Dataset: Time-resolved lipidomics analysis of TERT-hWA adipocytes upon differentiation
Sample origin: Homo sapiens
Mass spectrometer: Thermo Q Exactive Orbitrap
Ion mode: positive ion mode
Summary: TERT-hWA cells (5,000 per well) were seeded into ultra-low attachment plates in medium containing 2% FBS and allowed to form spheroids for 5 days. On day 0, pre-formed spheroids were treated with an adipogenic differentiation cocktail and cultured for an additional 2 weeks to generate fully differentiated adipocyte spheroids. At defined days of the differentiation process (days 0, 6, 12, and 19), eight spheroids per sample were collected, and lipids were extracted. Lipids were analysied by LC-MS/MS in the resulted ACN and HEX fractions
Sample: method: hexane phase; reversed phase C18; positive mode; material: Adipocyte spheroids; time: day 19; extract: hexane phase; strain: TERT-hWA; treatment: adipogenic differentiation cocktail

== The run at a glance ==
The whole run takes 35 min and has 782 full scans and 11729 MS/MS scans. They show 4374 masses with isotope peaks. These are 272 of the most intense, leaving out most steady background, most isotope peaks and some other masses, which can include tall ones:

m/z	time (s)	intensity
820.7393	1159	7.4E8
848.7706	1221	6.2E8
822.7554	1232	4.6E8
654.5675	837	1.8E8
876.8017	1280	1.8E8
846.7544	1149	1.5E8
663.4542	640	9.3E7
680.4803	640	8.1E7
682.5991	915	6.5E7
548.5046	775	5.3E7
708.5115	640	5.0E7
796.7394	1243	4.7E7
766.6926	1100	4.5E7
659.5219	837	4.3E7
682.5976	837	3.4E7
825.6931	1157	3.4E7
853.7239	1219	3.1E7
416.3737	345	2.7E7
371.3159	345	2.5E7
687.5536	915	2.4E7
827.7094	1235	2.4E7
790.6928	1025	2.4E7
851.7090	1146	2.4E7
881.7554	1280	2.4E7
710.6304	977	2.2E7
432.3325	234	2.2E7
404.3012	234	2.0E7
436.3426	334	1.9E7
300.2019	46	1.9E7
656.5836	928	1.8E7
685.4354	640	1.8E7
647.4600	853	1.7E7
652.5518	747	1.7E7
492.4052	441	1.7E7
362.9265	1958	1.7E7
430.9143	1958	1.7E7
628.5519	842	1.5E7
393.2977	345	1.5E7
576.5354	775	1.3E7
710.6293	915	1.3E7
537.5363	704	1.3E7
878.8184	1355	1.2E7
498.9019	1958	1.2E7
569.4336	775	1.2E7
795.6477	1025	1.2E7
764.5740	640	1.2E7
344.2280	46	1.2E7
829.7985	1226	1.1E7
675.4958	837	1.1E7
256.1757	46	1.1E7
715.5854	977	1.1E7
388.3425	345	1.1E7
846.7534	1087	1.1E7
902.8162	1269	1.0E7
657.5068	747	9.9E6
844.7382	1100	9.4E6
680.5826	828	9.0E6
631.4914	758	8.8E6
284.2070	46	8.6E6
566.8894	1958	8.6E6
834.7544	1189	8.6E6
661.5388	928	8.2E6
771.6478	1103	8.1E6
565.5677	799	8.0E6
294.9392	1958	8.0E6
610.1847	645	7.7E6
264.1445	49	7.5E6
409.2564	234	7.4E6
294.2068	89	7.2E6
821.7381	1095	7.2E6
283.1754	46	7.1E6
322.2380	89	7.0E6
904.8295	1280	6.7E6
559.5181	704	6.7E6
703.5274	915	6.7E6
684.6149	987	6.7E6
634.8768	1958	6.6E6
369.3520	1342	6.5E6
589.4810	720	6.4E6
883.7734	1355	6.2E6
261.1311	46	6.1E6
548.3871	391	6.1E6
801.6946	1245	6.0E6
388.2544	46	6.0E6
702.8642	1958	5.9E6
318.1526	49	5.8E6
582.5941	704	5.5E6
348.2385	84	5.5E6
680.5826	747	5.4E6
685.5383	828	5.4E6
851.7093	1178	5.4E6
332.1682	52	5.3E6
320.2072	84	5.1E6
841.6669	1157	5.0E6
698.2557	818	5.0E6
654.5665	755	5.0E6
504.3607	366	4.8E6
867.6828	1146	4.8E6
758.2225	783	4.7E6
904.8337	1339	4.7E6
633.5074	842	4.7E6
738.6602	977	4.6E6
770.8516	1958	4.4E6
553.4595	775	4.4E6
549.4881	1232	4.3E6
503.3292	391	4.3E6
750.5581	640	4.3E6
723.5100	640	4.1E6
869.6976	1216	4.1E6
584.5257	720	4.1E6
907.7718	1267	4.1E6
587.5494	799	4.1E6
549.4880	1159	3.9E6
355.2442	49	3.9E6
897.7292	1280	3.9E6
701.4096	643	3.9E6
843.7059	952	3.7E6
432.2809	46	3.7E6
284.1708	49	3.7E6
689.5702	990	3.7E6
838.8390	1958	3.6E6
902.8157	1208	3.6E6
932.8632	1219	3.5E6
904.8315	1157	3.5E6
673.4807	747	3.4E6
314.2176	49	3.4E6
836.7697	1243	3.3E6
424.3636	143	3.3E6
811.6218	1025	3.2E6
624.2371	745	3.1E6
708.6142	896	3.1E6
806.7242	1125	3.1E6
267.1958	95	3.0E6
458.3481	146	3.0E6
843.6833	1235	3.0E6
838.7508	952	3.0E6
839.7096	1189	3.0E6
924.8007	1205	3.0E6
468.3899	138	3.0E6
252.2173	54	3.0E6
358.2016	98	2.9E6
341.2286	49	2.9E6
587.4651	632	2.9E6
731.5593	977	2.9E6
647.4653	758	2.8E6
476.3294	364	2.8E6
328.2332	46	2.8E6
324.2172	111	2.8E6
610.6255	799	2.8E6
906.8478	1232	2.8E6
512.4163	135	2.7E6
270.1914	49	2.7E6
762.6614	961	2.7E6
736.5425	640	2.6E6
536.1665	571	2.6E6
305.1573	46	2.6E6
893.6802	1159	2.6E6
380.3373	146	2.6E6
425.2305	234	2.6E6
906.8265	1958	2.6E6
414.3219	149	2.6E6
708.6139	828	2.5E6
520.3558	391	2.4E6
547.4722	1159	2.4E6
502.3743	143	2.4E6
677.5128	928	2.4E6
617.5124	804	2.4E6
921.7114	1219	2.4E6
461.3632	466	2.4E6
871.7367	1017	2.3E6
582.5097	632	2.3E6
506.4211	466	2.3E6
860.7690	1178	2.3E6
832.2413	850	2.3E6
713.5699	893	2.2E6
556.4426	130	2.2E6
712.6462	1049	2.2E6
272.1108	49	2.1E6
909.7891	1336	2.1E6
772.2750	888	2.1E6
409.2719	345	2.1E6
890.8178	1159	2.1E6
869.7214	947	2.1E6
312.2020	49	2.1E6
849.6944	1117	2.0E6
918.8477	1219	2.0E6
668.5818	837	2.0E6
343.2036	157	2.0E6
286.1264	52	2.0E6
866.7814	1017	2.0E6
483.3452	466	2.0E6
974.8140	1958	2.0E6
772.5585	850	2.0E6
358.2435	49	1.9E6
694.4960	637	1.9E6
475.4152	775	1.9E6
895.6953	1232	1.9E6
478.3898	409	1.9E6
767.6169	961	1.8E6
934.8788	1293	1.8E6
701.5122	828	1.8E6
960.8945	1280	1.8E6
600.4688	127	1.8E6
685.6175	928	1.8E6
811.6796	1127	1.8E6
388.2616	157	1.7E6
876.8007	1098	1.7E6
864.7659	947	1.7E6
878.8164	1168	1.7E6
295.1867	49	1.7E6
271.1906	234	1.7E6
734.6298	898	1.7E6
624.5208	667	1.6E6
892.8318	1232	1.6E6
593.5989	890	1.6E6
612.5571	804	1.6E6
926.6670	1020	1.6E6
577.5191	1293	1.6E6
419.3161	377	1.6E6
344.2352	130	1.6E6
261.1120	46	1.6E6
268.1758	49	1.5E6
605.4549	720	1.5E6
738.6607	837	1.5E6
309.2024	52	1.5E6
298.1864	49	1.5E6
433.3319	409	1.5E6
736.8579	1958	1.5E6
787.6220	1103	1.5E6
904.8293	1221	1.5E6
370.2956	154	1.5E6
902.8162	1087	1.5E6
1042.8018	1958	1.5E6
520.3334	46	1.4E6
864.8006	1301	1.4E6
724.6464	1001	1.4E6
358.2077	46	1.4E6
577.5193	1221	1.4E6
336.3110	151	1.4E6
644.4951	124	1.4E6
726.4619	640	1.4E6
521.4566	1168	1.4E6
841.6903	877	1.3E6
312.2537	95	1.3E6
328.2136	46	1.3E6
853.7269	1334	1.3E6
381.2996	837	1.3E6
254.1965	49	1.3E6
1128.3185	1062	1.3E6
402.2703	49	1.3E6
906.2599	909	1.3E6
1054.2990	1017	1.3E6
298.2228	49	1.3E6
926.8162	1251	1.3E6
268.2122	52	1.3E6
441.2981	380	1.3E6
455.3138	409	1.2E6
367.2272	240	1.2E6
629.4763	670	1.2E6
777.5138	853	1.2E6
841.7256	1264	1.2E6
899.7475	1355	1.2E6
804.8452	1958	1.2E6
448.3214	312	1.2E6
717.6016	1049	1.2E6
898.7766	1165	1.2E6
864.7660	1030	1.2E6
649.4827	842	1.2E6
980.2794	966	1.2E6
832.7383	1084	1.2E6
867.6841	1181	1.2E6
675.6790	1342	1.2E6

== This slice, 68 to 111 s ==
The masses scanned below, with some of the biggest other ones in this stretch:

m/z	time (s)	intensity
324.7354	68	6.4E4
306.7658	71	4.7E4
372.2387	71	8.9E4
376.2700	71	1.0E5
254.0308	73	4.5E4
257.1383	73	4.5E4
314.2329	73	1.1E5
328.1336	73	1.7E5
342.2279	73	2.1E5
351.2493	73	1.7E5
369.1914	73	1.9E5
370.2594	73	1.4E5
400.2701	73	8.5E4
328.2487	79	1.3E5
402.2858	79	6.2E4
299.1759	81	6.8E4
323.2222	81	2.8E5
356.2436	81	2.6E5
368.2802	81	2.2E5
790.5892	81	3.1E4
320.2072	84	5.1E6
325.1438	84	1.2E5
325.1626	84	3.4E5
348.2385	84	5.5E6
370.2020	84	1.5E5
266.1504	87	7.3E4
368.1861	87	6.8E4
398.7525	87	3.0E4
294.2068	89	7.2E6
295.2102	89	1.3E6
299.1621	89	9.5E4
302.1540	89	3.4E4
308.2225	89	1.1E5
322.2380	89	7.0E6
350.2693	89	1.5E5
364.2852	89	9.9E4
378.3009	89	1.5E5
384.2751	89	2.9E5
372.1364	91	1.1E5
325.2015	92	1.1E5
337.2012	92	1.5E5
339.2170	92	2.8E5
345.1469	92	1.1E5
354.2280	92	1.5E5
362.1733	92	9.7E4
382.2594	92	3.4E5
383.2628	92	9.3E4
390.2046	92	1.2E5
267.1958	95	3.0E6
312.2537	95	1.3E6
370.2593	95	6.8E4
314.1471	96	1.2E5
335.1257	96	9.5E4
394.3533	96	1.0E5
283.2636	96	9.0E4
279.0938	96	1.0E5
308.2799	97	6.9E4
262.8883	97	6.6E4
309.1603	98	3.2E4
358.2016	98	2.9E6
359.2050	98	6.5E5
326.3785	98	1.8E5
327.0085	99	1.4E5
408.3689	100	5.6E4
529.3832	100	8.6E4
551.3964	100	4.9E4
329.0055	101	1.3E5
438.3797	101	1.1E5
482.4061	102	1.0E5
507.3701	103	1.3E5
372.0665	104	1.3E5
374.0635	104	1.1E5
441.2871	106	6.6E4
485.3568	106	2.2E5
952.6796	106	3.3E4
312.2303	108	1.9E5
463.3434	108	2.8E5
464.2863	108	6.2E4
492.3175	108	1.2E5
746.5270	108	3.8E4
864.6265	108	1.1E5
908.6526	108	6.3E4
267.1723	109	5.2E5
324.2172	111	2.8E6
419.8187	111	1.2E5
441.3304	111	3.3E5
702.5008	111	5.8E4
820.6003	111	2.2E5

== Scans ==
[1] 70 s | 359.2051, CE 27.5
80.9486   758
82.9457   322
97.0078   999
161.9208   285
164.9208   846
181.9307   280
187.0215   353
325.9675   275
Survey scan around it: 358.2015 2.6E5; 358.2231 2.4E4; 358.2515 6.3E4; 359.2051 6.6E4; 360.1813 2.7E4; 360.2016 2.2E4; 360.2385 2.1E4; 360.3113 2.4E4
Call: Tentative composition C21H28NO4+. What was isolated is the M+1 isotope of that ion.

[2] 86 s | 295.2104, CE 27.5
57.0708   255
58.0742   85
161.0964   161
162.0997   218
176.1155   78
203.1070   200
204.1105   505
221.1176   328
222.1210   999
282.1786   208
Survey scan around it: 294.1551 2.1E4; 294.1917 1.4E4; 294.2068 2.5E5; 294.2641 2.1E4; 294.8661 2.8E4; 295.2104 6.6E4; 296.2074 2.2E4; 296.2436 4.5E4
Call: The ion is C17H28NO3+. What was isolated is the M+1 isotope of that ion. The spectrum may be mixed.

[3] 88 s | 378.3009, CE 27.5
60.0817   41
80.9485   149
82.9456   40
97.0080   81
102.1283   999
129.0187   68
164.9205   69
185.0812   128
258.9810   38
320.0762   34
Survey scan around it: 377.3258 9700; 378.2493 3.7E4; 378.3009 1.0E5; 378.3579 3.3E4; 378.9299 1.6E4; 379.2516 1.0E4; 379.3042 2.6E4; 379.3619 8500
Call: By mass alone: 129.0187 C5H5O4+, 102.1283 C6H16N+. Candidate ion formulas, none certain: C23H40NO3+, score 0.14. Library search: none.

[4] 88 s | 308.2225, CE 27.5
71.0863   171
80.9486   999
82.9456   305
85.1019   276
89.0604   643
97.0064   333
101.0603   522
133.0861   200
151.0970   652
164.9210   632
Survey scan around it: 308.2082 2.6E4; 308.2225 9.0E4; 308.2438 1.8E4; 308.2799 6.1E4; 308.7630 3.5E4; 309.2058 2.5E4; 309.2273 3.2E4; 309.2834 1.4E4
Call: Tentative composition C18H30NO3+. Another ion of the same compound would help confirm this. Some main peaks are unassigned, so the spectrum may be mixed. The spectrum may be mixed.

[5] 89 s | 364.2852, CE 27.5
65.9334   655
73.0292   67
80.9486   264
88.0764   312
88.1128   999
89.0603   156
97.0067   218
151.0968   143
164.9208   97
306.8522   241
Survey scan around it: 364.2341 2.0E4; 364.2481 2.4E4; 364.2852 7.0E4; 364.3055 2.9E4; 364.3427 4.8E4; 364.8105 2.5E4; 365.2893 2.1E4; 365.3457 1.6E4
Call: The ion is C22H38NO3+. The spectrum may be mixed.

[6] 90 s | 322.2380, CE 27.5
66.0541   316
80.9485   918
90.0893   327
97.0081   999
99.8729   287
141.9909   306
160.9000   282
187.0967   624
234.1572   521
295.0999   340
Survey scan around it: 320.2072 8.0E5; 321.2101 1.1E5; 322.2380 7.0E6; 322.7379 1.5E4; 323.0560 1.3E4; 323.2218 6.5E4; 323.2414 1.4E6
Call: Tentative composition C19H32NO3+. Some main peaks are unassigned, so the spectrum may be mixed.

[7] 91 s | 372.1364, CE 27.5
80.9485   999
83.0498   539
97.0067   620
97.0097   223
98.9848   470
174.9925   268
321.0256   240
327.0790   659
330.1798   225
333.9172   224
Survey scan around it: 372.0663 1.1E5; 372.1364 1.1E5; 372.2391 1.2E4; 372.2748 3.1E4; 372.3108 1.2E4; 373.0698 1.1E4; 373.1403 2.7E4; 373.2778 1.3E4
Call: Precursor loses C2H7N to 327.0790. By mass alone: 83.0498 C5H7O+. No formula scored well. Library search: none. The spectrum may be mixed.

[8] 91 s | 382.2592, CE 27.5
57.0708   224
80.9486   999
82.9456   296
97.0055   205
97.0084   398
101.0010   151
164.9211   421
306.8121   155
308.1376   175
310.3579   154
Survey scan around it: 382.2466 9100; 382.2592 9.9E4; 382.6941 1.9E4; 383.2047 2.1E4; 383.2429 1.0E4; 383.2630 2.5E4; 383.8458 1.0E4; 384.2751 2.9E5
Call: Tentative composition C21H36NO5+. A better scan would help confirm this. Some main peaks are unassigned, so the spectrum may be mixed.

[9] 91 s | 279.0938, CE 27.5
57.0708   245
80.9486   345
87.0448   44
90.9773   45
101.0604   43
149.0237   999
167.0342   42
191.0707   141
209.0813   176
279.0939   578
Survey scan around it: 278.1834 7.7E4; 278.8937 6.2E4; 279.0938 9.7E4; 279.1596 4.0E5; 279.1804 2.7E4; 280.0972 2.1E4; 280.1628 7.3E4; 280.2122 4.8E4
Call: Tentative composition C18H16OP+. Some main peaks are unassigned, so the spectrum may be mixed. The spectrum may be mixed.

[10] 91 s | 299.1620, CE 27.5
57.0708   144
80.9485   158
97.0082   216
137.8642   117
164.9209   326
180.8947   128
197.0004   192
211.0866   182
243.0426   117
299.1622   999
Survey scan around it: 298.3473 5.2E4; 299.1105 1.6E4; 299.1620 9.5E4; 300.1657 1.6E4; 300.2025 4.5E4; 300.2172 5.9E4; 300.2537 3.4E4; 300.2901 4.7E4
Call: The ion is C17H24NaO3+. Another ion of the same compound would help confirm this.

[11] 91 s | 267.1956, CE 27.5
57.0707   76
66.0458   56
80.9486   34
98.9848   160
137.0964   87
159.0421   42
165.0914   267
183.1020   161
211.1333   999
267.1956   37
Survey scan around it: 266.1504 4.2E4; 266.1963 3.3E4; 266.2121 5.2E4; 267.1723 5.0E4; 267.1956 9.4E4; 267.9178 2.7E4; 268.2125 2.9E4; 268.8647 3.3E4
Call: C16H27O3+; most likely C16H26O3 as [M+H]+. No structure assigned. Estimated probability 0.86. The spectrum may be mixed.
Peak assignments: 57.0707 C4H9+; 137.0964 C9H13O+ loss of C7H14O2; 165.0914 C10H13O2+ loss of C6H14O; 183.1020 C10H15O3+ loss of C6H12; 211.1333 C12H19O3+ loss of C4H8; 267.1956 precursor

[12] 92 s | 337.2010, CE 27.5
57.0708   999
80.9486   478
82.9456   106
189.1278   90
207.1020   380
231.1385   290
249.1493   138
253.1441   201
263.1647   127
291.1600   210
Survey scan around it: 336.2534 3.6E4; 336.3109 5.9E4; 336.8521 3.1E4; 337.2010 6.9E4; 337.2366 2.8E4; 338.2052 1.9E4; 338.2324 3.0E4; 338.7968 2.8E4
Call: Tentative composition C19H29O5+. Estimated probability 0.64. The spectrum may be mixed.
Peak assignments: 57.0708 C4H9+; 189.1278 C13H17O+ loss of C6H12O4; 207.1020 C12H15O3+ loss of C7H14O2; 231.1385 C15H19O2+ loss of C4H10O3; 249.1493 C15H21O3+ loss of C4H8O2; 253.1441 C14H21O4+ loss of C5H8O; 263.1647 C16H23O3+ loss of C3H6O2; 291.1600 C17H23O4+ loss of C2H6O

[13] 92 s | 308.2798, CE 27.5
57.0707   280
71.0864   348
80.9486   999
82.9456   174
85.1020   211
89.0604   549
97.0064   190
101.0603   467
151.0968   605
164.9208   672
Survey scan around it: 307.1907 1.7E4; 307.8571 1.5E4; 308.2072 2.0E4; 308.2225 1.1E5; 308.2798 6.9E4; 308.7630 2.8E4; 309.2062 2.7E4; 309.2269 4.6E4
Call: C16H38NO4+; most likely C16H34O4 as [M+NH4]+. No structure assigned. The spectrum may be mixed.

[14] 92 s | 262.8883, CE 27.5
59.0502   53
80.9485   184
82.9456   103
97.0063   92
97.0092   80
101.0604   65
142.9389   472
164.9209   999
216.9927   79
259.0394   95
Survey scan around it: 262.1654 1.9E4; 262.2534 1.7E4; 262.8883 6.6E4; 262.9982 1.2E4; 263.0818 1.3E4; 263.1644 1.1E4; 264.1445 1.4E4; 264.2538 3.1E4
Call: Likely inorganic or metal-containing ion. Estimated probability 0.80.

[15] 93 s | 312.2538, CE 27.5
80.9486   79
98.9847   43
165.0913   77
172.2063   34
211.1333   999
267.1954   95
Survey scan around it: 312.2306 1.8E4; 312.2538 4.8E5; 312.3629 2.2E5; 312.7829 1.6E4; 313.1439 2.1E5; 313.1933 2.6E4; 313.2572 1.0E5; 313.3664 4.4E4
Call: C18H34NO3+; most likely C18H30O3 as [M+NH4]+. No structure assigned. Estimated probability 0.73.
Peak assignments: 165.0913 C10H13O2+; 211.1333 C12H19O3+ loss of C6H15N

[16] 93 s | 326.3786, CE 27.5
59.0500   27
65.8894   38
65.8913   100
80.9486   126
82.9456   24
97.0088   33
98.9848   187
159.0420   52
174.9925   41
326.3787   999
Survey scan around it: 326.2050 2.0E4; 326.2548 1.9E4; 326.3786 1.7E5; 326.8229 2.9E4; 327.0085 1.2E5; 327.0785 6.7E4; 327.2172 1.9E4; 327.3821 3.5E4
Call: No formula scored well. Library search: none.

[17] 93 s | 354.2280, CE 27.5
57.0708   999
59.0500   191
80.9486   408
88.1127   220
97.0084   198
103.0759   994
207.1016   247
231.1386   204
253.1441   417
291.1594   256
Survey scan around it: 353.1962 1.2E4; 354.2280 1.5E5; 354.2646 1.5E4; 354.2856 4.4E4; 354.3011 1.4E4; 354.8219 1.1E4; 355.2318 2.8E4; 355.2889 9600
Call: Tentative composition C19H32NO5+. Estimated probability 0.82.
Peak assignments: 57.0708 C4H9+; 59.0500 C3H7O+; 103.0759 C5H11O2+; 207.1016 C12H15O3+ loss of C7H17NO2; 253.1441 C14H21O4+ loss of C5H11NO; 291.1594 C17H23O4+

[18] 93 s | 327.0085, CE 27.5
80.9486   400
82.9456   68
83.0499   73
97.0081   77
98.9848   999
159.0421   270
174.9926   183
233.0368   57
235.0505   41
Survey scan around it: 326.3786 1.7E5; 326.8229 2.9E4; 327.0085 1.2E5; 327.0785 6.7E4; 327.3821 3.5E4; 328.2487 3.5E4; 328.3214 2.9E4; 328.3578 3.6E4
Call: Tentative composition C9H19Cl3O4P+. The spectrum may be mixed.

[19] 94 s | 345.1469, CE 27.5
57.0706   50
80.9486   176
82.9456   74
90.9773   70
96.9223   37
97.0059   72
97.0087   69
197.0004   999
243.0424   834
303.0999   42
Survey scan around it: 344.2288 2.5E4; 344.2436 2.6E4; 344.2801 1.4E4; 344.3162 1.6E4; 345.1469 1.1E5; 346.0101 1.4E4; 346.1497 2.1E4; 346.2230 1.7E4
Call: Tentative composition C18H26KO4+. Another ion of the same compound would help confirm this. Some main peaks are unassigned, so the spectrum may be mixed.

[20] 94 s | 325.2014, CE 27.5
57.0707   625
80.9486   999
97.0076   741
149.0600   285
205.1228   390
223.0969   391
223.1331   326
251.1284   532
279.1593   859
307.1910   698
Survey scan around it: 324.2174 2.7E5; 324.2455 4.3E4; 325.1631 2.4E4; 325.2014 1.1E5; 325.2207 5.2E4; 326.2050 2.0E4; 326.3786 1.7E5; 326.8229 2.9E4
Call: Precursor loses H2O to 307.1910, C2H6O to 279.1593. No formula scored well. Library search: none. The spectrum may be mixed.

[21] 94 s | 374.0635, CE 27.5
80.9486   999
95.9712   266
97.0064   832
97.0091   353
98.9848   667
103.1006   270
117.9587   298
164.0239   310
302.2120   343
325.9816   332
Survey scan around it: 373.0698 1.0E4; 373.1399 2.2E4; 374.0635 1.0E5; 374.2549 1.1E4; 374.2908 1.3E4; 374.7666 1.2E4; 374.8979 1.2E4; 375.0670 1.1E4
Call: Likely inorganic or metal-containing ion. A better scan would help confirm this. Estimated probability 0.78.

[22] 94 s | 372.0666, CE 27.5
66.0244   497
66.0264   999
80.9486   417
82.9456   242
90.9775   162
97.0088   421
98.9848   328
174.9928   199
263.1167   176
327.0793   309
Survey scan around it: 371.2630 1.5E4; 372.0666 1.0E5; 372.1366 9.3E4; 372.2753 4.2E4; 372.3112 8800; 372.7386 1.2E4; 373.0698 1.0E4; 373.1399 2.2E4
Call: Likely inorganic or metal-containing ion. A better scan would help confirm this. Estimated probability 0.78. The spectrum may be mixed.

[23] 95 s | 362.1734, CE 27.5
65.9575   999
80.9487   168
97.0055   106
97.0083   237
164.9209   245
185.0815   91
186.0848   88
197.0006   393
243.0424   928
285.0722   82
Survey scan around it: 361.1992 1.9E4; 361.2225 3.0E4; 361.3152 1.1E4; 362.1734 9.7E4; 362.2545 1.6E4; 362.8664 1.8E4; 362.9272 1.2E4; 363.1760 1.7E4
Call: The ion is C18H29KNO4+. Another ion of the same compound would help confirm this. Some main peaks are unassigned, so the spectrum may be mixed.

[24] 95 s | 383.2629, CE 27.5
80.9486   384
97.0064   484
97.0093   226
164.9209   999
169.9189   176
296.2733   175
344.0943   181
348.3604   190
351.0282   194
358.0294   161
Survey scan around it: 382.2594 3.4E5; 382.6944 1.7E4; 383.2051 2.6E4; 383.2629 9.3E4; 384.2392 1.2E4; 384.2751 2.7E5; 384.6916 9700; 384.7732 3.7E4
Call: Tentative composition C21H36NO5+. What was isolated is the M+1 isotope of that ion.

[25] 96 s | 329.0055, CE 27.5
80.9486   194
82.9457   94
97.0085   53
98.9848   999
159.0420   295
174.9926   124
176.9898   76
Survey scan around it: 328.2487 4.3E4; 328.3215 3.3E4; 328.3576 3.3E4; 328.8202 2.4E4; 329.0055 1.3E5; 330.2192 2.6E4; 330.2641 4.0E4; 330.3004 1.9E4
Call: Tentative composition C9H19Cl3O4P+. What was isolated is the M+2 isotope of that ion.

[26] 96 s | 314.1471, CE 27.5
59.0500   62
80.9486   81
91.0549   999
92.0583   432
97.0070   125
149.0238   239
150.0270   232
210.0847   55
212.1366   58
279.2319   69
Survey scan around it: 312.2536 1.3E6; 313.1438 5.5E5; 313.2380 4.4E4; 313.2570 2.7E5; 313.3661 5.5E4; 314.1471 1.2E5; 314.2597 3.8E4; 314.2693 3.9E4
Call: Likely Benzyl butyl phthalate, CCCCOC(=O)c1ccccc1C(=O)OCc1ccccc1 or a close isomer (C19H20O4, [M+H]+). What was isolated is the M+1 isotope of that ion. Estimated probability 0.77. The spectrum may be mixed.

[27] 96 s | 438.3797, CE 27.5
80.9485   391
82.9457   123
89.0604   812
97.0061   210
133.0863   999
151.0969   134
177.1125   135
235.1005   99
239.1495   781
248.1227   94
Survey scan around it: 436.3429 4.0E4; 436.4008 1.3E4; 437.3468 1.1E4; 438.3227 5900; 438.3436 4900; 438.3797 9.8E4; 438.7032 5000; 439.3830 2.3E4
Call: C23H52NO6+; most likely C23H48O6 as [M+NH4]+. No structure assigned. Estimated probability 0.86. Likely class: Organooxygen compounds.
Peak assignments: 151.0969 C6H15O4+; 239.1495 C10H23O6+ loss of C13H29N

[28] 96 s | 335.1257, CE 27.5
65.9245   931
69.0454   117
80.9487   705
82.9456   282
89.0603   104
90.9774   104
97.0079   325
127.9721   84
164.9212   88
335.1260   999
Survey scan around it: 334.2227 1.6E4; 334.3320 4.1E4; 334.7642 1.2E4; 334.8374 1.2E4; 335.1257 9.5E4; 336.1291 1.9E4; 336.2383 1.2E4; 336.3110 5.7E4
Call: Tentative composition C19H20NaO4+. Another ion of the same compound would help confirm this. Some main peaks are unassigned, so the spectrum may be mixed.

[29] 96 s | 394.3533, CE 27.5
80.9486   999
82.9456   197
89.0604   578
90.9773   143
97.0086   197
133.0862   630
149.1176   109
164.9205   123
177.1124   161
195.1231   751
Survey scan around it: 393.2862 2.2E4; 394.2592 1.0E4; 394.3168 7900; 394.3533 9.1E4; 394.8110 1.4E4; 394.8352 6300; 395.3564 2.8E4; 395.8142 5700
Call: C21H48NO5+; most likely C21H44O5 as [M+NH4]+. No structure assigned. Estimated probability 0.90. Likely class: Organooxygen compounds.
Possible structures for C21H44O5 [M+NH4]+ (probability): 2-[2-[2-(2-tridecoxyethoxy)ethoxy]ethoxy]ethanol, CCCCCCCCCCCCCOCCOCCOCCOCCO (0.23); CCCCCCCCCCCC(C)OCCOCCOCCOCCO (in silico) (0.04); not listed (0.73)
Peak assignments: 149.1176 C7H17O3+; 195.1231 C8H19O5+ loss of C13H29N

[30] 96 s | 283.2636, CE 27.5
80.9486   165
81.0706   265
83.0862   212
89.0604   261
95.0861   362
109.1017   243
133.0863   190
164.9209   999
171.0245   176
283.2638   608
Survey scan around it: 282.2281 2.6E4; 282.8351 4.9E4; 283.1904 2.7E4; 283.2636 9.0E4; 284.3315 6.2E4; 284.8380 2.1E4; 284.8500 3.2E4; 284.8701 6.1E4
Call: C18H35O2+; most likely C18H34O2 as [M+H]+. No structure assigned. The spectrum may be mixed.

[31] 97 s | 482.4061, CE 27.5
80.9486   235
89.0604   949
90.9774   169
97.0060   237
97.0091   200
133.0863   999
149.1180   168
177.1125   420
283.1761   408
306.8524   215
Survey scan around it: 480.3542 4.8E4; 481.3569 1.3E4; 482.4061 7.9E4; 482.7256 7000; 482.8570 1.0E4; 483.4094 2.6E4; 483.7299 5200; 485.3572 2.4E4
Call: C25H56NO7+; most likely C25H52O7 as [M+NH4]+. No structure assigned. A better scan would help confirm this. Estimated probability 0.91.
Possible structures for C25H52O7 [M+NH4]+ (probability): CCCCCCCCCCCCCOCCOCCOCCOCCOCCOCCO (0.21); CCCCCCCCCCCC(C)OCCOCCOCCOCCOCCOCCO (in silico) (0.05); not listed (0.74)
Peak assignments: 149.1180 C7H17O3+; 283.1761 C12H27O7+ loss of C13H29N

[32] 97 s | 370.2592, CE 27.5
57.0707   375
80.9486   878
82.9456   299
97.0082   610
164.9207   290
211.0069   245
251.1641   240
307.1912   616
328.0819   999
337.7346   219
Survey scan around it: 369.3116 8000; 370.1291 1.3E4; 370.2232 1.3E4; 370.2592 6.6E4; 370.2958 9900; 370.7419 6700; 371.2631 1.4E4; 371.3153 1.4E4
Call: Tentative composition C20H36NO5+. Some main peaks are unassigned, so the spectrum may be mixed.

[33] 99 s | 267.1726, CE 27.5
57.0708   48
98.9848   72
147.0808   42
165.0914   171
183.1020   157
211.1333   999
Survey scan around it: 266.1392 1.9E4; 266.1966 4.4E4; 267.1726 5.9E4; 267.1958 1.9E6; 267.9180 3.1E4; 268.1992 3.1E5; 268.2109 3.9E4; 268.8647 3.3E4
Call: The ion is C12H28O4P+. A better scan would help confirm this. Some main peaks are unassigned, so the spectrum may be mixed. The spectrum may be mixed.

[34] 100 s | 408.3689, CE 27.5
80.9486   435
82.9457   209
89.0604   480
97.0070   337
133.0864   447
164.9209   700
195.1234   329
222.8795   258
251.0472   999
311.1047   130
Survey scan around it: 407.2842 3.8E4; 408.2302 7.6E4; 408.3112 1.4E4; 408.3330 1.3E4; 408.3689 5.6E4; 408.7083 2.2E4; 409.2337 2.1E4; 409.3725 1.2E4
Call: Tentative composition C22H50NO5+. The call may need more than this one scan. Some main peaks are unassigned, so the spectrum may be mixed. The spectrum may be mixed.

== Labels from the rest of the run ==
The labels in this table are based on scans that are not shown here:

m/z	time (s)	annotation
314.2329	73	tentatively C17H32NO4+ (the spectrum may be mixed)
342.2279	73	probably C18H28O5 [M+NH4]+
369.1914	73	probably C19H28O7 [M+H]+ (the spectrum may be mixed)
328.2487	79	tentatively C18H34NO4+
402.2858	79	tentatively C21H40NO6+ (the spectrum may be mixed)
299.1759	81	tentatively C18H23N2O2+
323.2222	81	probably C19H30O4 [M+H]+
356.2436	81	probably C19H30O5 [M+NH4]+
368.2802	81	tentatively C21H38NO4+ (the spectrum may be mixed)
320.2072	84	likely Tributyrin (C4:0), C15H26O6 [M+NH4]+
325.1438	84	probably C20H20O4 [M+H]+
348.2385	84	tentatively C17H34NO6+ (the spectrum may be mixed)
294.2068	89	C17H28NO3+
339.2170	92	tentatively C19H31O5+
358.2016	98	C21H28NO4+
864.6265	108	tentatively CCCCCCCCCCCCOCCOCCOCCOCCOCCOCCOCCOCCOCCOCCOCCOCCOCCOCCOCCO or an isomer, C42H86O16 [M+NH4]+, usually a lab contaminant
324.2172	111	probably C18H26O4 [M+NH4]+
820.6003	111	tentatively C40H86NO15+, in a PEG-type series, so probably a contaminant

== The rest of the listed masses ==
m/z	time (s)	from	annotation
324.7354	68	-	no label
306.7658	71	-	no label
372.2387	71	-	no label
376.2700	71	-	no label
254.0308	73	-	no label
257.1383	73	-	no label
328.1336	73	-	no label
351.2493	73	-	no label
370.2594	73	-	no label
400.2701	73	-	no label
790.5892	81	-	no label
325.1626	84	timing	probably [M+Na]+ of the molecule that gives 320.2072 (likely Tributyrin (C4:0))
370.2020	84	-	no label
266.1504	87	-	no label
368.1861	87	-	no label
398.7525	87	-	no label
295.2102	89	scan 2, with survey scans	probably an isotope peak of 294.2068
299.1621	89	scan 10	probably C17H24NaO3+
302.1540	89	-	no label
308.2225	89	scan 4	tentatively C18H30NO3+ (the spectrum may be mixed)
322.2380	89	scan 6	tentatively C19H32NO3+ (the spectrum may be mixed)
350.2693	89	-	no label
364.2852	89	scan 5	probably C22H38NO3+ (the spectrum may be mixed)
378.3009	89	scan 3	no label
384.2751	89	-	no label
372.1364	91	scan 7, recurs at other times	no label (perhaps background, or a peak's tail)
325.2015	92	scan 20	no label
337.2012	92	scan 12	tentatively C19H29O5+ (the spectrum may be mixed)
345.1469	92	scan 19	tentatively C18H26KO4+ (the spectrum may be mixed)
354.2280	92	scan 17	tentatively C19H32NO5+
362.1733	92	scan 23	probably C18H29KNO4+ (the spectrum may be mixed)
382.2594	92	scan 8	tentatively C21H36NO5+ (the spectrum may be mixed)
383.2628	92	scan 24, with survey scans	probably an isotope peak of 382.2594
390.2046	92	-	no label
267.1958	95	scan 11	probably C16H26O3 [M+H]+ (the spectrum may be mixed)
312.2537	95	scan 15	probably C18H30O3 [M+NH4]+
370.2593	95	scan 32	tentatively C20H36NO5+ (the spectrum may be mixed)
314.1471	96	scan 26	perhaps an isotope peak of C19H21O4+
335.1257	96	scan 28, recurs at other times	tentatively C19H20NaO4+ (the spectrum may be mixed) (perhaps background, or a peak's tail)
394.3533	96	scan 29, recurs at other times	probably C21H44O5 [M+NH4]+ (perhaps background, or a peak's tail)
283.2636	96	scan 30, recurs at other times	probably C18H34O2 [M+H]+ (the spectrum may be mixed) (perhaps background, or a peak's tail)
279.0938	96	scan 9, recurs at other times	tentatively C18H16OP+ (the spectrum may be mixed) (perhaps background, or a peak's tail)
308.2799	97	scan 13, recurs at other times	probably C16H34O4 [M+NH4]+ (the spectrum may be mixed) (perhaps background, or a peak's tail)
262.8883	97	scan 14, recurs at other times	probably an inorganic or metal-containing ion (perhaps background, or a peak's tail)
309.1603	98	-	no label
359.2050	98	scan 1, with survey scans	probably an isotope peak of 358.2016
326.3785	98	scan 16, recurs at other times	no label (perhaps background, or a peak's tail)
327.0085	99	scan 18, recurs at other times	tentatively C9H19Cl3O4P+ (the spectrum may be mixed) (perhaps background, or a peak's tail)
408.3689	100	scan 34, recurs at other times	tentatively C22H50NO5+ (the spectrum may be mixed) (perhaps background, or a peak's tail)
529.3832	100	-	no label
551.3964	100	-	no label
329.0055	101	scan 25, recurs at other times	perhaps an isotope peak of C9H19Cl3O4P+ (perhaps background, or a peak's tail)
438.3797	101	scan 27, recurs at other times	probably C23H48O6 [M+NH4]+ (perhaps background, or a peak's tail)
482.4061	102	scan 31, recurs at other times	probably C25H52O7 [M+NH4]+ (perhaps background, or a peak's tail)
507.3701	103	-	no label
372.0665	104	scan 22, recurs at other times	probably an inorganic or metal-containing ion (perhaps background, or a peak's tail)
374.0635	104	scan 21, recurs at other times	probably an inorganic or metal-containing ion (perhaps background, or a peak's tail)
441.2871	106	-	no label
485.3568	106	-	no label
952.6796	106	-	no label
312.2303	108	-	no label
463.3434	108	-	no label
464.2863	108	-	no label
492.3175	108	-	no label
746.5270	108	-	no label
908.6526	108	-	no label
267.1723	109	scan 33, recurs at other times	probably C12H28O4P+ (the spectrum may be mixed) (perhaps background, or a peak's tail)
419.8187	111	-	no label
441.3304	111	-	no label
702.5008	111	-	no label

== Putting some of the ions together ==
- At 84 s, 2 masses probably come from one molecule, likely Tributyrin (C4:0) (C15H26O6): 320.2072 [M+NH4]+ and 325.1626 [M+Na]+.